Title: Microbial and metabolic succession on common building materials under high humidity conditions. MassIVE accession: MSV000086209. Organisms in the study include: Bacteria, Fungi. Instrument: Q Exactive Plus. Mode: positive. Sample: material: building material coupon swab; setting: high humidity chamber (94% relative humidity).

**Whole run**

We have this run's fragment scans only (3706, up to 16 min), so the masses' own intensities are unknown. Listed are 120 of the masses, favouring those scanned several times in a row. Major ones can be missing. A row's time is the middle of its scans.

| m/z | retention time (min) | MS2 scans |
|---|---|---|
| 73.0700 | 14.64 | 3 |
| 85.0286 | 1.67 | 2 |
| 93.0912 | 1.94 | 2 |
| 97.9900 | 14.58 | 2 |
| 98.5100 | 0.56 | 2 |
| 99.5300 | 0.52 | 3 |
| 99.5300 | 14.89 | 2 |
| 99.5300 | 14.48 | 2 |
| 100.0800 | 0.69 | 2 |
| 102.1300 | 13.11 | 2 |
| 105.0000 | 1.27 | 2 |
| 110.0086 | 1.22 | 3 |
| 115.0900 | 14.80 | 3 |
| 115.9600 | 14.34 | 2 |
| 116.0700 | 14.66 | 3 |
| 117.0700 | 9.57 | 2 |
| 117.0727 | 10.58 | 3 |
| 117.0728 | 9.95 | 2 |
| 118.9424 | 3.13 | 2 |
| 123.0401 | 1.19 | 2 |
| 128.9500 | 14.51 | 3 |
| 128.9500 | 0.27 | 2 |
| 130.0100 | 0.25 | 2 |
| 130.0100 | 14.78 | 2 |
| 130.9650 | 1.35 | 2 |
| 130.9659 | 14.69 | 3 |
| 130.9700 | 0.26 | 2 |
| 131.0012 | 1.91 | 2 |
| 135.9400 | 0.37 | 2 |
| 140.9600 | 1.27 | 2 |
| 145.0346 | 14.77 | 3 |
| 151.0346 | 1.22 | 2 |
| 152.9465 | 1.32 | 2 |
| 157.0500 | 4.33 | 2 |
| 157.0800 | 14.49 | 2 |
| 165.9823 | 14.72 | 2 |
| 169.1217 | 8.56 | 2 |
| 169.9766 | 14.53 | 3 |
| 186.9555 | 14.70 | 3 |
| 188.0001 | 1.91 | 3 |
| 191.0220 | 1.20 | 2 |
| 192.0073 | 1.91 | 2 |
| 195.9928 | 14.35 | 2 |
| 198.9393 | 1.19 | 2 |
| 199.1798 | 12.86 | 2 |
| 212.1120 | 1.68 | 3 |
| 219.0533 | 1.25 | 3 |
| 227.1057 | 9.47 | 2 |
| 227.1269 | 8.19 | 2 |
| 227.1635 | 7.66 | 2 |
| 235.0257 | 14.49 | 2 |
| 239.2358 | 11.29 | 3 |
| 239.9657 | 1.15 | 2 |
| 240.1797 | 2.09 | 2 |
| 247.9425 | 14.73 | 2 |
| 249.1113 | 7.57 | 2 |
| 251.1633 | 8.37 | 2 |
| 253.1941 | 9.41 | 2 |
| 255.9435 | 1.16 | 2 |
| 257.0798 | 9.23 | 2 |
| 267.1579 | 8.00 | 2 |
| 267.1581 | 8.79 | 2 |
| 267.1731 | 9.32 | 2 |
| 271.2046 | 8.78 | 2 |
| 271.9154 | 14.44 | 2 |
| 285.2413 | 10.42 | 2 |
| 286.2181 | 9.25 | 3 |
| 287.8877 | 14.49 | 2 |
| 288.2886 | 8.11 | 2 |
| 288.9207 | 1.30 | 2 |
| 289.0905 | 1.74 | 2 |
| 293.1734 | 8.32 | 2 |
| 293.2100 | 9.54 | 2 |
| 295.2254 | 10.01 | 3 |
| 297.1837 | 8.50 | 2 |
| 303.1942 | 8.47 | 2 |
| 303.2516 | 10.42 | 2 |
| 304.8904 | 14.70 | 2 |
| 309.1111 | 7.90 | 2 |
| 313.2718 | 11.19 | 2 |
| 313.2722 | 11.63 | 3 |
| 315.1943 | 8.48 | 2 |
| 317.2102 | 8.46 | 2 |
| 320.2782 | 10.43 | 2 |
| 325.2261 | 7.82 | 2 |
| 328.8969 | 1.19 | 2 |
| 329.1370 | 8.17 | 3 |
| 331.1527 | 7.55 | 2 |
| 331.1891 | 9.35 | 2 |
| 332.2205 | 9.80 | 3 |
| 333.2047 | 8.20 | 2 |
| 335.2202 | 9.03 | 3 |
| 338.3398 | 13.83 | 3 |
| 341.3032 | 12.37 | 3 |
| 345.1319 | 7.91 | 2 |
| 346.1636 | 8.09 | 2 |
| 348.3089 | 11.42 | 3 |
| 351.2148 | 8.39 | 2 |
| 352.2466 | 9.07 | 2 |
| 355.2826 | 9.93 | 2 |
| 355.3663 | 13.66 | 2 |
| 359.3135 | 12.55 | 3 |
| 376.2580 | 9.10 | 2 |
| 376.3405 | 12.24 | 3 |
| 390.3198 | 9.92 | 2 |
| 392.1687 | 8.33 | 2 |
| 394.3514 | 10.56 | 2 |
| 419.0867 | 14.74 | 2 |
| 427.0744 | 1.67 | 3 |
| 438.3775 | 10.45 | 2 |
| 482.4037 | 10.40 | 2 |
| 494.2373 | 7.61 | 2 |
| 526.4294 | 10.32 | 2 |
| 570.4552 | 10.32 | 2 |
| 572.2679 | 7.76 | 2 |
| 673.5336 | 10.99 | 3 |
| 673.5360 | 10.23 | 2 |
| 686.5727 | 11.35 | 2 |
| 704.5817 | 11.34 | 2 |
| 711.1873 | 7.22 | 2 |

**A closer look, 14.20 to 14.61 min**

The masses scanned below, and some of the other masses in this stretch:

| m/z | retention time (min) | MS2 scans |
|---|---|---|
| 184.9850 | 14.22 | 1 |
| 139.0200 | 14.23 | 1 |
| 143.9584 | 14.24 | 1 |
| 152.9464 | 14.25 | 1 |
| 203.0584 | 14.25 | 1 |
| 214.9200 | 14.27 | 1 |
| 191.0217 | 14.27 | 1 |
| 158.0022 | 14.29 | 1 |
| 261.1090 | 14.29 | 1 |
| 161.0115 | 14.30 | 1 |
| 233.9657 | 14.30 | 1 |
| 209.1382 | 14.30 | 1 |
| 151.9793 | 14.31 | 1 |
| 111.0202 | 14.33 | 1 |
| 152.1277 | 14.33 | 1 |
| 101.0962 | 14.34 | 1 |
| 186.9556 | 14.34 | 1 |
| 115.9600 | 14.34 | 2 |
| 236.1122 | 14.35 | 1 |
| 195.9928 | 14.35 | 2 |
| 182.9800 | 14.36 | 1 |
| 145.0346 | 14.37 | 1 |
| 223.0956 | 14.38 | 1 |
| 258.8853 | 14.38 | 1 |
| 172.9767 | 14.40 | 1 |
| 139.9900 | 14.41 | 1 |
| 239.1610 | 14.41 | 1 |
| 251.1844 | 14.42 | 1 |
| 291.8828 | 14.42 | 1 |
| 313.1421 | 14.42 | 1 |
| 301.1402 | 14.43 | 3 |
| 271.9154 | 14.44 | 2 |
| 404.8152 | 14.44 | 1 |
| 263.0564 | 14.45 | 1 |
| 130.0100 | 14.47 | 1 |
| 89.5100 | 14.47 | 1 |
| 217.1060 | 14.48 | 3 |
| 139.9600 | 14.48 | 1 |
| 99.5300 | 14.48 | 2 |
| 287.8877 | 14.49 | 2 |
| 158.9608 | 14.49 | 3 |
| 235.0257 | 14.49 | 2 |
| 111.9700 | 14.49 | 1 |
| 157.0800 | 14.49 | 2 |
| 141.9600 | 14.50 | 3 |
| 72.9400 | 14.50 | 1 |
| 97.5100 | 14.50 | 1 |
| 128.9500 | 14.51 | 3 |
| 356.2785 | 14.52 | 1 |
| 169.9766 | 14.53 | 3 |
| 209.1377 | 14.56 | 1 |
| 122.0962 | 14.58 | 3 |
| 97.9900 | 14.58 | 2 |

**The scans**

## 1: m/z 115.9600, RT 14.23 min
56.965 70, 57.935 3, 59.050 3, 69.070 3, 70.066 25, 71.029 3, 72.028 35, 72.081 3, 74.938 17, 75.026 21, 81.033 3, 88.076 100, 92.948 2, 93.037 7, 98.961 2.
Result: Unknown.

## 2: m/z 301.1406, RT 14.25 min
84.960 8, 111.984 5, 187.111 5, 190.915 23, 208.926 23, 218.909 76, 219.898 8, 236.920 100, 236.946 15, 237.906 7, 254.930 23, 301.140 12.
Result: Tentative composition C18H21O4+. Possibly formed in the source. Some main peaks are unassigned, so the spectrum may be mixed.

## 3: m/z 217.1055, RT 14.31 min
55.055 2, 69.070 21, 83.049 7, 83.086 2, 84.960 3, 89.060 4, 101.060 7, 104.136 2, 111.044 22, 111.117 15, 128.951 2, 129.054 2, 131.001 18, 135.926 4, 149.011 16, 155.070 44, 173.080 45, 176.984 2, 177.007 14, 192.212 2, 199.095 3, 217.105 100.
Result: Ranked ion formulas (unconfirmed): C10H17O5+, score 0.79. The first would be C10H16O5 as [M+H]+. Under C10H17O5+: fragments: 173.080 C8H13O4+, 155.070 C8H11O3+, 111.117 C8H15+, 111.044 C6H7O2+, 101.060 C5H9O2+, 89.060 C4H9O2+, 83.086 C6H11+, 83.049 C5H7O+, 69.070 C5H9+, 55.055 C4H7+.

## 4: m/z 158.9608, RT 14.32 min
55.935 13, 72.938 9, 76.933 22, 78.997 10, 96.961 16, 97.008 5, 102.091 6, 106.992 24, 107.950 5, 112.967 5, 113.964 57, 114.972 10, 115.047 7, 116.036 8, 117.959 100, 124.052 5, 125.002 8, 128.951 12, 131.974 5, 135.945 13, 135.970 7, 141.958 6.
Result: Likely inorganic or metal-containing ion.

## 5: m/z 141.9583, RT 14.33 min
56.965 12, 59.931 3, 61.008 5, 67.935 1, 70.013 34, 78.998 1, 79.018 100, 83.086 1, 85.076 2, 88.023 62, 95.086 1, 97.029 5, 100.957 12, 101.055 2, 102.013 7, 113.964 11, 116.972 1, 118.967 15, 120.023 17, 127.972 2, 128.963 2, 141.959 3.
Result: Mass differences fit CO to 113.964.

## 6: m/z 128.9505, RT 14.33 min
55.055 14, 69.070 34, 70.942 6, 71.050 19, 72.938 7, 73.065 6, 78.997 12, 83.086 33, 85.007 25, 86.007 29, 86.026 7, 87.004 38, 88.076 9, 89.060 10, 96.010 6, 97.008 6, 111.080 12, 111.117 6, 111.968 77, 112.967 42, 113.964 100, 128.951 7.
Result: Tentative composition C2H3Cl2O2+. This spectrum alone may not be enough to confirm it. Some main peaks are unassigned, so the spectrum may be mixed.

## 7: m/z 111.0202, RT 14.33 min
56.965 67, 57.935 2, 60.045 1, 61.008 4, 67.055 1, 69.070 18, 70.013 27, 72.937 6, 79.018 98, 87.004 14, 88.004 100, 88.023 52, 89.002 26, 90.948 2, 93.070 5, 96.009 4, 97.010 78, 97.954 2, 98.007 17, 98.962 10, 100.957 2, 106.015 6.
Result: No confident match or formula.

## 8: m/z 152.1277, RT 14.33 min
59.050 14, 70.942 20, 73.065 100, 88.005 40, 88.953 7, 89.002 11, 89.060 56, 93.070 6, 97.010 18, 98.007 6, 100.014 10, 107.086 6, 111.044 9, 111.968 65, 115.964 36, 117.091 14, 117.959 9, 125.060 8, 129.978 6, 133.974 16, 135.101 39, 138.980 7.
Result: Tentatively 2-(2-Ethoxyethoxy)ethanol, CCOCCOCCO (C6H14O3, [M+NH4]+).
Peak formulas, by exact mass:
59.050 = C3H7O+
73.065 = C4H9O+
89.060 = C4H9O2+
117.091 = C6H13O2+ (loss of H2O + NH3)
135.101 = C6H15O3+ (loss of NH3)
Chance of each structure for C6H14O3 [M+NH4]+:
2-(2-Ethoxyethoxy)ethanol, CCOCCOCCO (0.63)
something else (0.37)

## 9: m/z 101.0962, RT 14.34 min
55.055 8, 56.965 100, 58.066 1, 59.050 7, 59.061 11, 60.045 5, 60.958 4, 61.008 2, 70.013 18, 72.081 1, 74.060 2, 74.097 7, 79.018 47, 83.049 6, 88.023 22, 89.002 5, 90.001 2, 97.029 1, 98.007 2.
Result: Tentative composition C6H13O+. This scan alone may not settle the call. Some main peaks are unassigned, so the spectrum may be mixed.

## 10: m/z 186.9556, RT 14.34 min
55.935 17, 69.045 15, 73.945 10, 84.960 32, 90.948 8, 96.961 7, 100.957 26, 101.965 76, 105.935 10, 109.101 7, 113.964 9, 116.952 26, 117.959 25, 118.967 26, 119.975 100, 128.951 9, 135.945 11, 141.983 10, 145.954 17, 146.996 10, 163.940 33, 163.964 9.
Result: Likely inorganic or metal-containing ion.

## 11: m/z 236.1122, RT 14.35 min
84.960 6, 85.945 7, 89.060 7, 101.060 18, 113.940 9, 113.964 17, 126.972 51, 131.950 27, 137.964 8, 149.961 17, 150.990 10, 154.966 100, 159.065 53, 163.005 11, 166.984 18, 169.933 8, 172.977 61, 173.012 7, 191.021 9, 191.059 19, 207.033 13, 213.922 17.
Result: Ion C9H18NO6+, likely [M+NH4]+ of C9H14O6; structure open. Some main peaks are unassigned, so the spectrum may be mixed.

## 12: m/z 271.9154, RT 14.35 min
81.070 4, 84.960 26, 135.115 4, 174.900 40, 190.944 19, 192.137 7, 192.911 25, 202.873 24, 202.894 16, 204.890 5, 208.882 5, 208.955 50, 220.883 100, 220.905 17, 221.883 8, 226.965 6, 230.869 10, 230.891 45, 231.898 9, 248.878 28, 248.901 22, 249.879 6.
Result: Likely inorganic or metal-containing ion.

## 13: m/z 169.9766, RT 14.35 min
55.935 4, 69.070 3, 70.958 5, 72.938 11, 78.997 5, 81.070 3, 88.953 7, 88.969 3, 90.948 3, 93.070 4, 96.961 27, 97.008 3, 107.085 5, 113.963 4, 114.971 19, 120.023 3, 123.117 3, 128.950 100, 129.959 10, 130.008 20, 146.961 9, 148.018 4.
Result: Probably not a sample metabolite as such: iron adduct ion, FeC4H6N2O2+.

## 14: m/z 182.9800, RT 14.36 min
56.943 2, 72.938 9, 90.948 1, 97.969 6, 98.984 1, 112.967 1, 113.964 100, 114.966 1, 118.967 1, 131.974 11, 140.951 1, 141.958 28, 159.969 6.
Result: Likely inorganic or metal-containing ion.

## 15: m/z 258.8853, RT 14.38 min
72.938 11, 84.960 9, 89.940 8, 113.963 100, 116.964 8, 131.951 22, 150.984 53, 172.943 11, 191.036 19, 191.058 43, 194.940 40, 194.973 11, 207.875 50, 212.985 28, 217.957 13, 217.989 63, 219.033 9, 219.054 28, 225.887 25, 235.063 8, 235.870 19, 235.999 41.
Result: Likely inorganic or metal-containing ion.

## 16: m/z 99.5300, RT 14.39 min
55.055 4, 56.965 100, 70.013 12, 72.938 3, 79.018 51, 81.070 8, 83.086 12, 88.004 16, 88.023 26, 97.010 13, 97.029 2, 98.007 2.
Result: Unassigned.

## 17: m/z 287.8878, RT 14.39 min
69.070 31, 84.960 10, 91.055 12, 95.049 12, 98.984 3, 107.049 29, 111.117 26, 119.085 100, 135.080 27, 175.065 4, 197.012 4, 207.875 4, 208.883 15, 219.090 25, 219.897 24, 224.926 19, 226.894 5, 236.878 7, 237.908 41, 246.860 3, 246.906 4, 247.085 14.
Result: Small ions: 69.070 C5H9+.

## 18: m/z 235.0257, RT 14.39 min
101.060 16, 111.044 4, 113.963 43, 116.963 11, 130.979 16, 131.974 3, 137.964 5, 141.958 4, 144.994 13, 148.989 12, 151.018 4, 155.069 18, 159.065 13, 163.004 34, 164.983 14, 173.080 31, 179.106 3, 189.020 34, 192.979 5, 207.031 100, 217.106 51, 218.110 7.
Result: Probably not a sample metabolite as such: iron adduct ion, FeC7H15O5+.

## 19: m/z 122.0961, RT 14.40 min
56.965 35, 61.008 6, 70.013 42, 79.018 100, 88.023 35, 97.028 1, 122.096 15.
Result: Composition C8H12N+; not identified further. This scan alone may not settle the call. Some main peaks are unassigned, so the spectrum may be mixed.

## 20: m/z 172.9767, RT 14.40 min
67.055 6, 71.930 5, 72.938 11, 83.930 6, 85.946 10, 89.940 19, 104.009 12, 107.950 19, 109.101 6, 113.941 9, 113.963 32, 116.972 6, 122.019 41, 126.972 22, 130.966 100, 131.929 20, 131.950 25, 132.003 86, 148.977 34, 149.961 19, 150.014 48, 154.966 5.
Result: Likely inorganic or metal-containing ion.

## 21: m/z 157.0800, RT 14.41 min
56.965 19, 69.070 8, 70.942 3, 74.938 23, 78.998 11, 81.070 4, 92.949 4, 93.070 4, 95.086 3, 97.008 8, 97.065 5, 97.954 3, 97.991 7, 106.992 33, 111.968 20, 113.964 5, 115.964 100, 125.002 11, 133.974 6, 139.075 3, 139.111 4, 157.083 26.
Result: Likely inorganic or metal-containing ion. This scan alone may not settle the call.

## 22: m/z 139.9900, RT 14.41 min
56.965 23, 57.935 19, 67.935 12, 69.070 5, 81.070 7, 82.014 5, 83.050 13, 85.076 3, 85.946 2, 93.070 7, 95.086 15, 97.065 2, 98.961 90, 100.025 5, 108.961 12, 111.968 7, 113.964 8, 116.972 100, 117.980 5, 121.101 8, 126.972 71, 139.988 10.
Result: Likely inorganic or metal-containing ion. This scan alone may not settle the call.

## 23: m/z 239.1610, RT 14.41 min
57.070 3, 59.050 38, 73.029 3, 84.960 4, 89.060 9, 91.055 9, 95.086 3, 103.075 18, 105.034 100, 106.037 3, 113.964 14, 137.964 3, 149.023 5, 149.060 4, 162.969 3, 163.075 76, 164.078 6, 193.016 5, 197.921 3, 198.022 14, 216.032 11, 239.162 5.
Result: Tentative composition C12H24NaO3+. This spectrum alone may not be enough to confirm it.

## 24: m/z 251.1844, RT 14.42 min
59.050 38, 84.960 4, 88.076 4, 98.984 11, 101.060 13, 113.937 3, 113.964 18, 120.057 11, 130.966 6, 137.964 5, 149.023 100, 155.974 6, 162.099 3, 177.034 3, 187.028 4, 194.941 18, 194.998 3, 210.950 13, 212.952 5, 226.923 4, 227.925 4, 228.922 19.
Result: Small ions: 59.050 C3H7O+.

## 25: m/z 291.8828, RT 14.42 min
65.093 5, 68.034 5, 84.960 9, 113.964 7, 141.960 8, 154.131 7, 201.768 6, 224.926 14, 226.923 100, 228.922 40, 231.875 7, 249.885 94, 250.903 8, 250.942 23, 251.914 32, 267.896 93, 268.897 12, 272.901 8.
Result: Likely inorganic or metal-containing ion.

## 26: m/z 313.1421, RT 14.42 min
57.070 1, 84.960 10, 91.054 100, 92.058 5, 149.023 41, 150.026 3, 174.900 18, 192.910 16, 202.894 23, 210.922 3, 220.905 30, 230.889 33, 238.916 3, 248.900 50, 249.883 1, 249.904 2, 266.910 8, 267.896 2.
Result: Tentatively Benzyl butyl phthalate, CCCCOC(=O)c1ccccc1C(=O)OCc1ccccc1 or a related isomer (C19H20O4, [M+H]+). Some main peaks are unassigned, so the spectrum may be mixed.

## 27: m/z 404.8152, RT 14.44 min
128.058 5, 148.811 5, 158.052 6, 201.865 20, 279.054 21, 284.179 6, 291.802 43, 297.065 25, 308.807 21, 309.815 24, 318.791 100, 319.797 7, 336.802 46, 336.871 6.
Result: Likely inorganic or metal-containing ion.

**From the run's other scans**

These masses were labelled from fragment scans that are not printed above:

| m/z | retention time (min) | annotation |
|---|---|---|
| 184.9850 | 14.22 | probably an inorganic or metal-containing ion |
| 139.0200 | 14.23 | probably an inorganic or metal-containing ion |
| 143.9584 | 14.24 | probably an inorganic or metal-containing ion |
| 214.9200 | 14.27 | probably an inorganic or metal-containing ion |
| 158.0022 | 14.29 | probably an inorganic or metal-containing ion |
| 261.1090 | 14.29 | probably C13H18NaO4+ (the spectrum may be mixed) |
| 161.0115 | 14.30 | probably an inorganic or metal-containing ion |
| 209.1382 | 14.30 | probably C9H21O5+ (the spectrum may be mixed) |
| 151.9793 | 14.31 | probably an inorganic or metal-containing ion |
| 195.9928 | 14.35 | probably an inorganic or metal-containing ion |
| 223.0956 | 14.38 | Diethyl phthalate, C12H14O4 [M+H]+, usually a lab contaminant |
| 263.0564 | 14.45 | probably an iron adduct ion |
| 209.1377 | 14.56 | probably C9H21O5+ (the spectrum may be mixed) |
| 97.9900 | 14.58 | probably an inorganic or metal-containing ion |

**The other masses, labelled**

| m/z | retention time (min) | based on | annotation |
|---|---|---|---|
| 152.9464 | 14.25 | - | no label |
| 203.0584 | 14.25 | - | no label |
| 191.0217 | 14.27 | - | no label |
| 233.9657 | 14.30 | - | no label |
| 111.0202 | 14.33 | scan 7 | no label |
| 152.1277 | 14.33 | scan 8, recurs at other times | tentatively 2-(2-Ethoxyethoxy)ethanol, C6H14O3 [M+NH4]+, usually a lab contaminant (perhaps background, or a peak's tail) |
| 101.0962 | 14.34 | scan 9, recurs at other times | tentatively C6H13O+ (the spectrum may be mixed) (perhaps background, or a peak's tail) |
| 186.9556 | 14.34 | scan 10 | probably an inorganic or metal-containing ion |
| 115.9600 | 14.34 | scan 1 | no label |
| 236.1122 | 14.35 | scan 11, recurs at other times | probably C9H14O6 [M+NH4]+ (the spectrum may be mixed) (perhaps background, or a peak's tail) |
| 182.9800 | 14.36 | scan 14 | probably an inorganic or metal-containing ion |
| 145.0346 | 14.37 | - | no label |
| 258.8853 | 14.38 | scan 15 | probably an inorganic or metal-containing ion |
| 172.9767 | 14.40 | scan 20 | probably an inorganic or metal-containing ion |
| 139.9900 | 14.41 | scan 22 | probably an inorganic or metal-containing ion |
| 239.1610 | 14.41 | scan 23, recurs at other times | tentatively C12H24NaO3+ (perhaps background, or a peak's tail) |
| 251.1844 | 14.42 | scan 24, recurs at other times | no label (perhaps background, or a peak's tail) |
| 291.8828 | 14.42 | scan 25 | probably an inorganic or metal-containing ion |
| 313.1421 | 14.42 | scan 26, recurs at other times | tentatively Benzyl butyl phthalate or an isomer, C19H20O4 [M+H]+ (the spectrum may be mixed), usually a lab contaminant (perhaps background, or a peak's tail) |
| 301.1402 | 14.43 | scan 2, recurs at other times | tentatively C18H21O4+ (the spectrum may be mixed) (perhaps background, or a peak's tail) |
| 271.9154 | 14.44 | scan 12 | probably an inorganic or metal-containing ion |
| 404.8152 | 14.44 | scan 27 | probably an inorganic or metal-containing ion |
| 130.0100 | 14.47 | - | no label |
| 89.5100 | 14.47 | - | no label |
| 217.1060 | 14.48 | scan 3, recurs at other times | no label (perhaps background, or a peak's tail) |
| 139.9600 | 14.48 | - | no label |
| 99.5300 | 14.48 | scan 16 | no label |
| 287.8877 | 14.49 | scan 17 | no label |
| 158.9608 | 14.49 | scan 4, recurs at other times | probably an inorganic or metal-containing ion (perhaps background, or a peak's tail) |
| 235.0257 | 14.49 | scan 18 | probably an iron adduct ion |
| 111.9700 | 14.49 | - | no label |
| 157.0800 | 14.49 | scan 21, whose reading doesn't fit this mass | no label |
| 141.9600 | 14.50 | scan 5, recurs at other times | no label (perhaps background, or a peak's tail) |
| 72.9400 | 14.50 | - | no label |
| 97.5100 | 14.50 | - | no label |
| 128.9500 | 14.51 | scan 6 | tentatively C2H3Cl2O2+ (the spectrum may be mixed) |
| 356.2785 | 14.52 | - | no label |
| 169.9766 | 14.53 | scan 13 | probably an iron adduct ion |
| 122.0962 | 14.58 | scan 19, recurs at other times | probably C8H12N+ (the spectrum may be mixed) (perhaps background, or a peak's tail) |